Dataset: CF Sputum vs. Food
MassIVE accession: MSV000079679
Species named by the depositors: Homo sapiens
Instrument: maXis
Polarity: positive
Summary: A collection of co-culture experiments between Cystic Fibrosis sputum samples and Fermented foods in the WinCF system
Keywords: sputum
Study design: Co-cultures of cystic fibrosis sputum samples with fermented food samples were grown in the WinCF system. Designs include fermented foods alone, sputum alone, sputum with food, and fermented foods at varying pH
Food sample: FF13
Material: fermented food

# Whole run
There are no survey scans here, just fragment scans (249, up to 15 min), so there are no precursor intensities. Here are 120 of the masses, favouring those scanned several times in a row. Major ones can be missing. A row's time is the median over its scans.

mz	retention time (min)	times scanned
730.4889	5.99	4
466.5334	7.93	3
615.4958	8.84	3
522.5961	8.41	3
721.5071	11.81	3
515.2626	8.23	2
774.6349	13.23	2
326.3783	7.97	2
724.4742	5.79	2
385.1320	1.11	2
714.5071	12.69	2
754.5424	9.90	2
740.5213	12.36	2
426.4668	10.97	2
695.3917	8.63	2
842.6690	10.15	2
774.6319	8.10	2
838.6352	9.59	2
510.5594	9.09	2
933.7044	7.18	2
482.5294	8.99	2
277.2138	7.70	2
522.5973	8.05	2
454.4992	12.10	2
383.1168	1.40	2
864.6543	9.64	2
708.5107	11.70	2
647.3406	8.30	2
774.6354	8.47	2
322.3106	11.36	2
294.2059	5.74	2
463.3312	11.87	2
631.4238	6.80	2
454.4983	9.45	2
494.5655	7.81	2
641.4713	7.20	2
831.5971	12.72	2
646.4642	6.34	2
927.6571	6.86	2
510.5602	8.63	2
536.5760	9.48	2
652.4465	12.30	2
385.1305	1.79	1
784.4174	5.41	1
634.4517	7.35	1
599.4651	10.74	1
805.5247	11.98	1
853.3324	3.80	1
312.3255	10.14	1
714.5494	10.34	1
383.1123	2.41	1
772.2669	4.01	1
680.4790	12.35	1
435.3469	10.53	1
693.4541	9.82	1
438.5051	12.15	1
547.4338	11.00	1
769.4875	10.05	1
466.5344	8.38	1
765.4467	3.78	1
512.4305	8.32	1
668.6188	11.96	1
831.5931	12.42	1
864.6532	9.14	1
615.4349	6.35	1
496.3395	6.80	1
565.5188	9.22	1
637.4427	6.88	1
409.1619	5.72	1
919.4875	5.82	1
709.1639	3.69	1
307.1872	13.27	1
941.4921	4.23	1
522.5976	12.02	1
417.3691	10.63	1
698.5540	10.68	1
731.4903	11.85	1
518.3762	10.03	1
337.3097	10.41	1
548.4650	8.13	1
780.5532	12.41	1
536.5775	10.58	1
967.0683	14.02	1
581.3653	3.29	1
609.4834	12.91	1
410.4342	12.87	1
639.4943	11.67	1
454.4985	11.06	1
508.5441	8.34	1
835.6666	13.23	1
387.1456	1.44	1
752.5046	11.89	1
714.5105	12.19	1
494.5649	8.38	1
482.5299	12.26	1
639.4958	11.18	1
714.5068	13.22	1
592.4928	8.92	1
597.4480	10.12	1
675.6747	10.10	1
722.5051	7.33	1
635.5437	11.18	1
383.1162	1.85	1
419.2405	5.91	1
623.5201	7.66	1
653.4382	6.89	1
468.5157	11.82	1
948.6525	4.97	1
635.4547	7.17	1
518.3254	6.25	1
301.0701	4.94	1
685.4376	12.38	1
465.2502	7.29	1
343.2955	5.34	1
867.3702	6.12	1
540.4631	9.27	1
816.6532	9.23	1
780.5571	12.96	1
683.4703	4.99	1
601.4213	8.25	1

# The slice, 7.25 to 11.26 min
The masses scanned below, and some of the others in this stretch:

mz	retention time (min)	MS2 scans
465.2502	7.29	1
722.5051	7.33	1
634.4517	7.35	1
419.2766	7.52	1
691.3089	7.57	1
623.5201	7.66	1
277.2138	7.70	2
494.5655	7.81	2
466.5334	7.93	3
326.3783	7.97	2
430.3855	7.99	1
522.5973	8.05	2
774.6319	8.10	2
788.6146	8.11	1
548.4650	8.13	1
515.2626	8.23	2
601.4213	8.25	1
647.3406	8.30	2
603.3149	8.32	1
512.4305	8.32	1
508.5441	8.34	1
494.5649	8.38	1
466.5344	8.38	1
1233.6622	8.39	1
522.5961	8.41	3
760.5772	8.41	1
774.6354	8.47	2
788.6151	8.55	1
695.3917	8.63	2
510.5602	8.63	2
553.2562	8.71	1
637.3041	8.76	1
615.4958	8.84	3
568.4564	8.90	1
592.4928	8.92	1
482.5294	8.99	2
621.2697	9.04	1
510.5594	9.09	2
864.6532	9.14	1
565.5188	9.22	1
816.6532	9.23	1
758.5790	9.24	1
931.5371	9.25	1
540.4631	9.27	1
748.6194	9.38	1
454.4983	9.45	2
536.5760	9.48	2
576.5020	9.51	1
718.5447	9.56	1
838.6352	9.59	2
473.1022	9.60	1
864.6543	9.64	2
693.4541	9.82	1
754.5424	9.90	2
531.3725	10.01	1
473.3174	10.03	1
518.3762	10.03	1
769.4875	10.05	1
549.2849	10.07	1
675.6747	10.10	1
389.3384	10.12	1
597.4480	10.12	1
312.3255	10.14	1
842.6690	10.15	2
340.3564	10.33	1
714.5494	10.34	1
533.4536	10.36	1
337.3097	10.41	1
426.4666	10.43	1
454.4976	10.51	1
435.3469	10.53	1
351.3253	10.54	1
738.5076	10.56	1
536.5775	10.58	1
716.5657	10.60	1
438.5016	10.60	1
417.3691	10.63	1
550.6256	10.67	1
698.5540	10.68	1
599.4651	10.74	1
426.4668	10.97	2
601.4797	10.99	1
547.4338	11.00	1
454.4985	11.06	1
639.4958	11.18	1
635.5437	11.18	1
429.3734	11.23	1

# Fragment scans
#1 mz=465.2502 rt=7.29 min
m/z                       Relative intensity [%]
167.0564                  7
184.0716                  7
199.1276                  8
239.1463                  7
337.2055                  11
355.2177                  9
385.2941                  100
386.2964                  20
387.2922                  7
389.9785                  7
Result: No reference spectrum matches. No confident formula. Mass differences fit SO3 to 385.2941.

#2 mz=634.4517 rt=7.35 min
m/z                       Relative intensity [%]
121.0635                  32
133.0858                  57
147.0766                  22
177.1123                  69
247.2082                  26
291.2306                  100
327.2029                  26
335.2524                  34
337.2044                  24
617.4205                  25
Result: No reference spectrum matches. No confident formula. Small ions: 147.0766 C5H11N2O3+.

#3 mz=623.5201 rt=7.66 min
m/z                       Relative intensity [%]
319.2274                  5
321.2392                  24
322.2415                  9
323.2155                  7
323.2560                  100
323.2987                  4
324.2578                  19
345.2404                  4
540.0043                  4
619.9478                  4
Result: The ion is C36H72NaO6+. Estimated probability 0.94.
Peak assignments:
323.2560 C18H36NaO3+
321.2392 C18H34NaO3+

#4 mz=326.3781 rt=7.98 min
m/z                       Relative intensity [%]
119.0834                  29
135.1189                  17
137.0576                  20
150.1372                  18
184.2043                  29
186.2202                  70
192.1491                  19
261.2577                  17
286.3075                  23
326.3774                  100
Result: Ion formula probably C22H48N+. Some main peaks are unassigned, so the spectrum may be mixed.

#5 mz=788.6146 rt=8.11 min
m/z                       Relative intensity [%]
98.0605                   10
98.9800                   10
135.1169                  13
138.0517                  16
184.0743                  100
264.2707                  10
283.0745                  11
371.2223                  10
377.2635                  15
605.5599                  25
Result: Ion formula probably C44H87NO8P+. Estimated probability 0.78. Likely class: Glycerophospholipids.
Peak assignments:
371.2223 C23H31O4+
184.0743 C5H15NO4P+
135.1169 C10H15+
98.0605 C5H8NO+

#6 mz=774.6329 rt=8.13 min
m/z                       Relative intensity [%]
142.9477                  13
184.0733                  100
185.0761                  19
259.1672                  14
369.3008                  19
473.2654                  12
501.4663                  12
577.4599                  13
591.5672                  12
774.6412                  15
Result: [M+H]+ of PC O-36:1, C44H88NO7P (rule-based lipid annotation).
Peak assignments:
774.6412 C44H89NO7P+ (precursor)
577.4599 C32H66O6P+
369.3008 C22H41O4+
184.0733 C5H15NO4P+

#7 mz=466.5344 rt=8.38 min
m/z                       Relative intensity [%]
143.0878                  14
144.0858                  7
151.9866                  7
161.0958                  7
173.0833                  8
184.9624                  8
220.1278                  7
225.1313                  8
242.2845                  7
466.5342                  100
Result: Ion formula probably C32H68N+.

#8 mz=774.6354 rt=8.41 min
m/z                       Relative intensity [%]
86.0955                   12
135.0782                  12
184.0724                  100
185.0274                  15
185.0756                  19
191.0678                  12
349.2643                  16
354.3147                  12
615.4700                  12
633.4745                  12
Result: Lipid: PC O-36:1 (C44H88NO7P, [M+H]+).
Peak assignments:
354.3147 C25H40N+

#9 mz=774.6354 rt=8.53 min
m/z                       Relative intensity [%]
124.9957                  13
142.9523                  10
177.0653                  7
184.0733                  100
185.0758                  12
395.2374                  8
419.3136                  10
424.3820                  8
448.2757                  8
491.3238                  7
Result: [M+H]+ of PC O-36:1, C44H88NO7P (rule-based lipid annotation). Only the total of carbons and double bonds is known.
Peak assignments:
184.0733 C5H15NO4P+
142.9523 C4O4P+

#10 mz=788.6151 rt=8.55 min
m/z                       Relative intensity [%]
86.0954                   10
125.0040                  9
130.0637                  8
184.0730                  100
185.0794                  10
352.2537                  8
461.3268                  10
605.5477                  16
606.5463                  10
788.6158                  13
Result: C44H87NO8P+; most likely C44H86NO8P as [M+H]+. No structure assigned. Estimated probability 0.87. Likely class: Glycerophospholipids.
Peak assignments:
788.6158 C44H87NO8P+ (precursor)
606.5463 C38H72NO4+
184.0730 C5H15NO4P+

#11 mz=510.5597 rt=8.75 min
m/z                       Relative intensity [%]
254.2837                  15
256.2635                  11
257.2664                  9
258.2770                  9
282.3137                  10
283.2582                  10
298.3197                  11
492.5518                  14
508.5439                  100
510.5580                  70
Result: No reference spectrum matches. Ranked ion formulas (unconfirmed): C34H72NO+ 0.55. Top candidate: [M+H]+ of C34H71NO. If C34H72NO+: peaks explained: 492.5518 C34H70N+, 256.2635 C16H34NO+, 254.2837 C17H36N+.

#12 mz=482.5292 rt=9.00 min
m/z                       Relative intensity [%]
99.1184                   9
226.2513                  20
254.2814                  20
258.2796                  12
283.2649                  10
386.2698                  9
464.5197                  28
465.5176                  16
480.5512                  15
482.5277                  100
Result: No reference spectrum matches. No confident formula. Mass differences fit H2O to 464.5197.

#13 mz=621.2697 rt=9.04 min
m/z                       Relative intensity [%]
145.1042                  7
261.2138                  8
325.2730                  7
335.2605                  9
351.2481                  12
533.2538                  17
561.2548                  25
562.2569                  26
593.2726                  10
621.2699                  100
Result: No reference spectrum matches. No confident formula.

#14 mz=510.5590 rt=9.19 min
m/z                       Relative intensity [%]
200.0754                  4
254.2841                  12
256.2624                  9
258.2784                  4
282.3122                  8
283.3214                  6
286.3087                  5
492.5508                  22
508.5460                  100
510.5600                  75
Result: Ion formula probably C34H72NO+. A better scan would help confirm this.

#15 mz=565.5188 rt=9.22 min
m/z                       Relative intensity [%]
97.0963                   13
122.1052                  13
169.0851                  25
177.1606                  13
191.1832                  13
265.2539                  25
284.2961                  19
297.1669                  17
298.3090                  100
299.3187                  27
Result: Ion formula probably C36H69O4+. Some main peaks are unassigned, so the spectrum may be mixed.

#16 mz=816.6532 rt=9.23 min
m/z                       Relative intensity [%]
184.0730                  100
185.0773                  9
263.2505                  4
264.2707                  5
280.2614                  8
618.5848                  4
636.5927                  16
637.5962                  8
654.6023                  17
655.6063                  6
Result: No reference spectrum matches. No confident formula. Mass differences fit C6H10O5 to 654.6023, C6H12O6 to 636.5927.

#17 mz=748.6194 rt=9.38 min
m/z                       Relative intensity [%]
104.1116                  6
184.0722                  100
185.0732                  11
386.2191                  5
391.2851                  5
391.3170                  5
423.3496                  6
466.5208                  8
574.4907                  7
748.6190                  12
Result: ether phosphatidylcholine; PC O-34:0; C42H86NO7P; [M+H]+. Only the total of carbons and double bonds is known.
Peak assignments:
748.6190 C42H87NO7P+ (precursor)
391.2851 C24H39O4+

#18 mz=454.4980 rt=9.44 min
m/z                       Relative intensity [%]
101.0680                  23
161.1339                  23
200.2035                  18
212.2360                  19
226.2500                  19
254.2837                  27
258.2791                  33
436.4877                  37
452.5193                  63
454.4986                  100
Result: Ion formula probably C30H64NO+. Some main peaks are unassigned, so the spectrum may be mixed.

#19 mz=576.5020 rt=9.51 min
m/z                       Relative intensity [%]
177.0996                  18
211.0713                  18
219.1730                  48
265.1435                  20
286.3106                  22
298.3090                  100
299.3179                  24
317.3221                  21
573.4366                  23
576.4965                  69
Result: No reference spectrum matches. No confident formula.

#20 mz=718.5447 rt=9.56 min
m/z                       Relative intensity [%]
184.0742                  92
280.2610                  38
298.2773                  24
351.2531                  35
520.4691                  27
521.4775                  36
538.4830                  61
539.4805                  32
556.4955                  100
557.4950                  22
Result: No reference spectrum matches. No confident formula. Mass differences fit C6H12O6 to 538.4830.

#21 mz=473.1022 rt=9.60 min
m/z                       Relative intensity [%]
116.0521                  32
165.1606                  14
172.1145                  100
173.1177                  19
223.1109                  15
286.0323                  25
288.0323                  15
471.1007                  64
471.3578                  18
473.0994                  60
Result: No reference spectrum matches. No confident formula.

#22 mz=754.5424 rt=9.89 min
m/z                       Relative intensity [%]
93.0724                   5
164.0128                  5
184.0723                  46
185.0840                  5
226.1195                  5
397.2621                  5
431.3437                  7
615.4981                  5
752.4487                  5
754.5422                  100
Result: [M+H]+ of PC 34:4, C42H76NO8P (rule-based lipid annotation).
Peak assignments:
754.5422 C42H77NO8P+ (precursor)
615.4981 C39H67O5+
397.2621 C25H35NO3+•
226.1195 C8H21NO4P+
185.0840 C12H11NO+•

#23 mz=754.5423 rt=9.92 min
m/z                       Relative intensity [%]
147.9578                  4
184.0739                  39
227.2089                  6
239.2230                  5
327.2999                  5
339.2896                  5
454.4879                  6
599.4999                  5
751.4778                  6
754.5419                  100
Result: [M+H]+ of PC 34:4, C42H76NO8P (rule-based lipid annotation).
Peak assignments:
754.5419 C42H77NO8P+ (precursor)
339.2896 C21H39O3+
184.0739 C5H15NO4P+

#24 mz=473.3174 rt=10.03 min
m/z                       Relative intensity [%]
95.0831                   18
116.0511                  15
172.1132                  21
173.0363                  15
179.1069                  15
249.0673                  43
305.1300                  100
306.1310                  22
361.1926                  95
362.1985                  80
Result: The ion is C29H46O3P+. A better scan would help confirm this.

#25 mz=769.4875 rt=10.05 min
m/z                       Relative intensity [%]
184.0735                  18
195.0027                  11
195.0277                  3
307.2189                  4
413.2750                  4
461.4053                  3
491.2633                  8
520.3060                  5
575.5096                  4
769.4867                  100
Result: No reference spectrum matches. No confident formula.

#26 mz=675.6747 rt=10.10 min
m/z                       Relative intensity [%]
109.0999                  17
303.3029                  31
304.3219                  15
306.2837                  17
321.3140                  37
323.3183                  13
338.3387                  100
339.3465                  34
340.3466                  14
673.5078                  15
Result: Possibly a dimer of the ion at 338.3387. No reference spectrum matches. No confident formula.

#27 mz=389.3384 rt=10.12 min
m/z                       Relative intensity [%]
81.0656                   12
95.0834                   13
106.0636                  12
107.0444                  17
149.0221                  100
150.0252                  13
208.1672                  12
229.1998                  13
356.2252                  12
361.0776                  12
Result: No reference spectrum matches. No confident formula.

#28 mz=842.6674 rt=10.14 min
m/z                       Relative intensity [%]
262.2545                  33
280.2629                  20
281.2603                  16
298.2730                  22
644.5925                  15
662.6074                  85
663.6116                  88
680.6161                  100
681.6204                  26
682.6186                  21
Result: The ion is C48H92NO10+. Estimated probability 0.92. Likely class: Sphingolipids. A better scan would help confirm this.
Peak assignments:
663.6116 C46H79O2+
662.6074 C42H80NO4+
644.5925 C46H76O+•
280.2629 C18H34NO+
262.2545 C18H32N+

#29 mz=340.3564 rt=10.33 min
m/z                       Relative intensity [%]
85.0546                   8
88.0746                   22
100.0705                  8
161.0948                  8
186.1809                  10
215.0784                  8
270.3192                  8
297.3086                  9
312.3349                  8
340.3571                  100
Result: Ion formula probably C22H46NO+. The call may need more than this one scan.

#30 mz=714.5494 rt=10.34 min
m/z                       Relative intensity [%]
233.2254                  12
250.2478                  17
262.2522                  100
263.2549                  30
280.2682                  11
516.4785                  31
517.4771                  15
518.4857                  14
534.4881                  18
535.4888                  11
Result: C40H76NO9+; most likely C40H75NO9 as [M+H]+. No structure assigned. Estimated probability 0.92. Likely class: Sphingolipids.
Peak assignments:
535.4888 C38H63O+
534.4881 C34H64NO3+
518.4857 C38H62+•
517.4771 C38H61+
516.4785 C34H62NO2+
262.2522 C18H32N+

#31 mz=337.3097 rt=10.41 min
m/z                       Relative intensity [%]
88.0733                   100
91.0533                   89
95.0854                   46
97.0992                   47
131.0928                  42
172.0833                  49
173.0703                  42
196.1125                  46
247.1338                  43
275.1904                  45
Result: Ion formula probably C22H41O2+. Some main peaks are unassigned, so the spectrum may be mixed.

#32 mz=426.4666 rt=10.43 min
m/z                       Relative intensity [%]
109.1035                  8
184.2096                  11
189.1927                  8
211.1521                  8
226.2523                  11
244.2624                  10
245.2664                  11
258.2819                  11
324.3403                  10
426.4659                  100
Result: Ion formula probably C28H60NO+.

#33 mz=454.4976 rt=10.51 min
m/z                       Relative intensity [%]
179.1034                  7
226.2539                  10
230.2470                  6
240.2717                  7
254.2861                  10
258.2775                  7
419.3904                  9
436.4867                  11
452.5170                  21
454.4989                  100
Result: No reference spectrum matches. No confident formula. Mass differences fit H2O to 436.4867.

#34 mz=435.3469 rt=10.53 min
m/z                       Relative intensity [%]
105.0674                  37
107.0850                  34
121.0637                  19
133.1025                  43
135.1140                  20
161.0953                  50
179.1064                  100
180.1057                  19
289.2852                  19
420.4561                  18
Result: The ion is C27H47O4+. Some main peaks are unassigned, so the spectrum may be mixed.

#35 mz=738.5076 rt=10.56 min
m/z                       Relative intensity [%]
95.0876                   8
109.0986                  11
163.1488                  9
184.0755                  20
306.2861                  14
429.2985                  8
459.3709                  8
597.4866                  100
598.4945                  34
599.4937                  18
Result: The ion is C41H73NO8P+.

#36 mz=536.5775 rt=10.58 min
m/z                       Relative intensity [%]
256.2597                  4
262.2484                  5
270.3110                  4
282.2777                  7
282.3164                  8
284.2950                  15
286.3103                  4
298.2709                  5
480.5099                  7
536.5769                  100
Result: Ion formula probably C36H74NO+.

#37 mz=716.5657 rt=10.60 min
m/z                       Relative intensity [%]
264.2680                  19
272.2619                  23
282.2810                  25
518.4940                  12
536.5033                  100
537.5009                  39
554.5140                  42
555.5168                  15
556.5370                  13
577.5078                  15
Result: C40H78NO9+; most likely C40H77NO9 as [M+H]+. No structure assigned. Estimated probability 0.79.
Peak assignments:
577.5078 C36H67NO4+•
554.5140 C34H68NO4+
536.5033 C34H66NO3+
518.4940 C34H64NO2+
282.2810 C18H36NO+
264.2680 C18H34N+

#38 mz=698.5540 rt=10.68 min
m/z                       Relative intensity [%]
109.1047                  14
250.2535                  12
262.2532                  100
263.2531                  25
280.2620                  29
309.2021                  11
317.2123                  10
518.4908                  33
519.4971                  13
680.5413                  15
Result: Likely the lipid HexCer 34:2;O2 (C40H75NO8, [M+H]+).

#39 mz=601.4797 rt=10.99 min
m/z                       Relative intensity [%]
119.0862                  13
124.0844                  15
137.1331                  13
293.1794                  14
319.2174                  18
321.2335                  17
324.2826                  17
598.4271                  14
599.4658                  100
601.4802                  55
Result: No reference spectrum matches. No confident formula. Small ions: 137.1331 C10H17+, 119.0862 C9H11+.

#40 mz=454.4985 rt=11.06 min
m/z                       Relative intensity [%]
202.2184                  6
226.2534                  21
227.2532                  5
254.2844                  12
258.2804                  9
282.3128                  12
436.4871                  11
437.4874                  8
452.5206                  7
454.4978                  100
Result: Ion formula probably C30H64NO+.

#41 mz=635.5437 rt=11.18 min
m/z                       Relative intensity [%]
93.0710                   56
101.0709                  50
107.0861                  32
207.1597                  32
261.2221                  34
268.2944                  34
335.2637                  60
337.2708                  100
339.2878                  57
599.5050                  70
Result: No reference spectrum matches. No confident formula. Small ions: 107.0861 C8H11+, 101.0709 C4H9N2O+.

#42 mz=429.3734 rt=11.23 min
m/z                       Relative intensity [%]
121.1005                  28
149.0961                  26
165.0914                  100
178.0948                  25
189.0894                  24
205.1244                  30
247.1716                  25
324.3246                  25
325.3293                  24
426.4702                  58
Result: Ion formula probably C29H49O2+. Some main peaks are unassigned, so the spectrum may be mixed.

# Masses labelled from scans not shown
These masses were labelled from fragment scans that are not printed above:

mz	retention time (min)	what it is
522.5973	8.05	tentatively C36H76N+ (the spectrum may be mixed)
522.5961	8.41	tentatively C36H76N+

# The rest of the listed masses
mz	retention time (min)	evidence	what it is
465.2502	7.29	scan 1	no label
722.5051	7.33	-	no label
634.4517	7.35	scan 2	no label
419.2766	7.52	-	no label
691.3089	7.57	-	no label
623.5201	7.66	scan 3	C36H72NaO6+
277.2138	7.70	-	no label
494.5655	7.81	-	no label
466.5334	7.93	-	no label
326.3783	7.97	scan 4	tentatively C22H48N+ (the spectrum may be mixed)
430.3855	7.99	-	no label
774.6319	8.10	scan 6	PC O-36:1, C44H88NO7P [M+H]+
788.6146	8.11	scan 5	tentatively C44H87NO8P+
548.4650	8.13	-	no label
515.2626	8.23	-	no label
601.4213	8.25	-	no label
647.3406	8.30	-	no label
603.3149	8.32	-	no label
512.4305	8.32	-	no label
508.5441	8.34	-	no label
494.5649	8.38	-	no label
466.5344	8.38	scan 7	tentatively C32H68N+
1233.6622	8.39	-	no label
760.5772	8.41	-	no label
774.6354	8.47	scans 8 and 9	PC O-36:1, C44H88NO7P [M+H]+
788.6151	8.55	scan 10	probably C44H86NO8P [M+H]+
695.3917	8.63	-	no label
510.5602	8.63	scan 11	no label
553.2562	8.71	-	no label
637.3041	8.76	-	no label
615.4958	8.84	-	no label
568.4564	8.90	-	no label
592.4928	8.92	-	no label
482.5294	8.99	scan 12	no label
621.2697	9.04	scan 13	no label
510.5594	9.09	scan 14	tentatively C34H72NO+
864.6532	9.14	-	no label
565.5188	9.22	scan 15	tentatively C36H69O4+ (the spectrum may be mixed)
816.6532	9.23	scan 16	no label
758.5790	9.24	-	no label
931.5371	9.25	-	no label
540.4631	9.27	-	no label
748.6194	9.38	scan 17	PC O-34:0, C42H86NO7P [M+H]+
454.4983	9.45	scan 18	tentatively C30H64NO+ (the spectrum may be mixed)
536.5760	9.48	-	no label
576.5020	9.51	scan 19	no label
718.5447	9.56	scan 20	no label
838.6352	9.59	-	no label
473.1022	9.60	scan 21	no label
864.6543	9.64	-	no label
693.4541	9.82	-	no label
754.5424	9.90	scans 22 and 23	PC 34:4, C42H76NO8P [M+H]+
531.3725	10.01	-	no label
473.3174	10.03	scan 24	probably C29H46O3P+
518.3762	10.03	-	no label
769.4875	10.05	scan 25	no label
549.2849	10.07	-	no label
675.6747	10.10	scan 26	no label
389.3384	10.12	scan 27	no label
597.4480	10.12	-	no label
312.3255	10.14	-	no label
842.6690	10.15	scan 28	probably C48H92NO10+
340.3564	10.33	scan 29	tentatively C22H46NO+
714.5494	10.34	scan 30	probably C40H75NO9 [M+H]+
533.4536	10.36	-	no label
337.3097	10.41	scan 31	tentatively C22H41O2+ (the spectrum may be mixed)
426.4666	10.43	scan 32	tentatively C28H60NO+
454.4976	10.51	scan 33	no label
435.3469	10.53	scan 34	probably C27H47O4+ (the spectrum may be mixed)
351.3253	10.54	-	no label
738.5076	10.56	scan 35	probably C41H73NO8P+
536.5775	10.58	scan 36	tentatively C36H74NO+
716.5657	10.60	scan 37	probably C40H77NO9 [M+H]+
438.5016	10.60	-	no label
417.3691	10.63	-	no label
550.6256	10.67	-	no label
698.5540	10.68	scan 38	likely HexCer 34:2;O2, C40H75NO8 [M+H]+
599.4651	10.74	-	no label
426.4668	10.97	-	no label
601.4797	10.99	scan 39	no label
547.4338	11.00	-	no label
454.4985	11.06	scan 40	tentatively C30H64NO+
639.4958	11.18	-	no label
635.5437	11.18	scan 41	no label
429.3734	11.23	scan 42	tentatively C29H49O2+ (the spectrum may be mixed)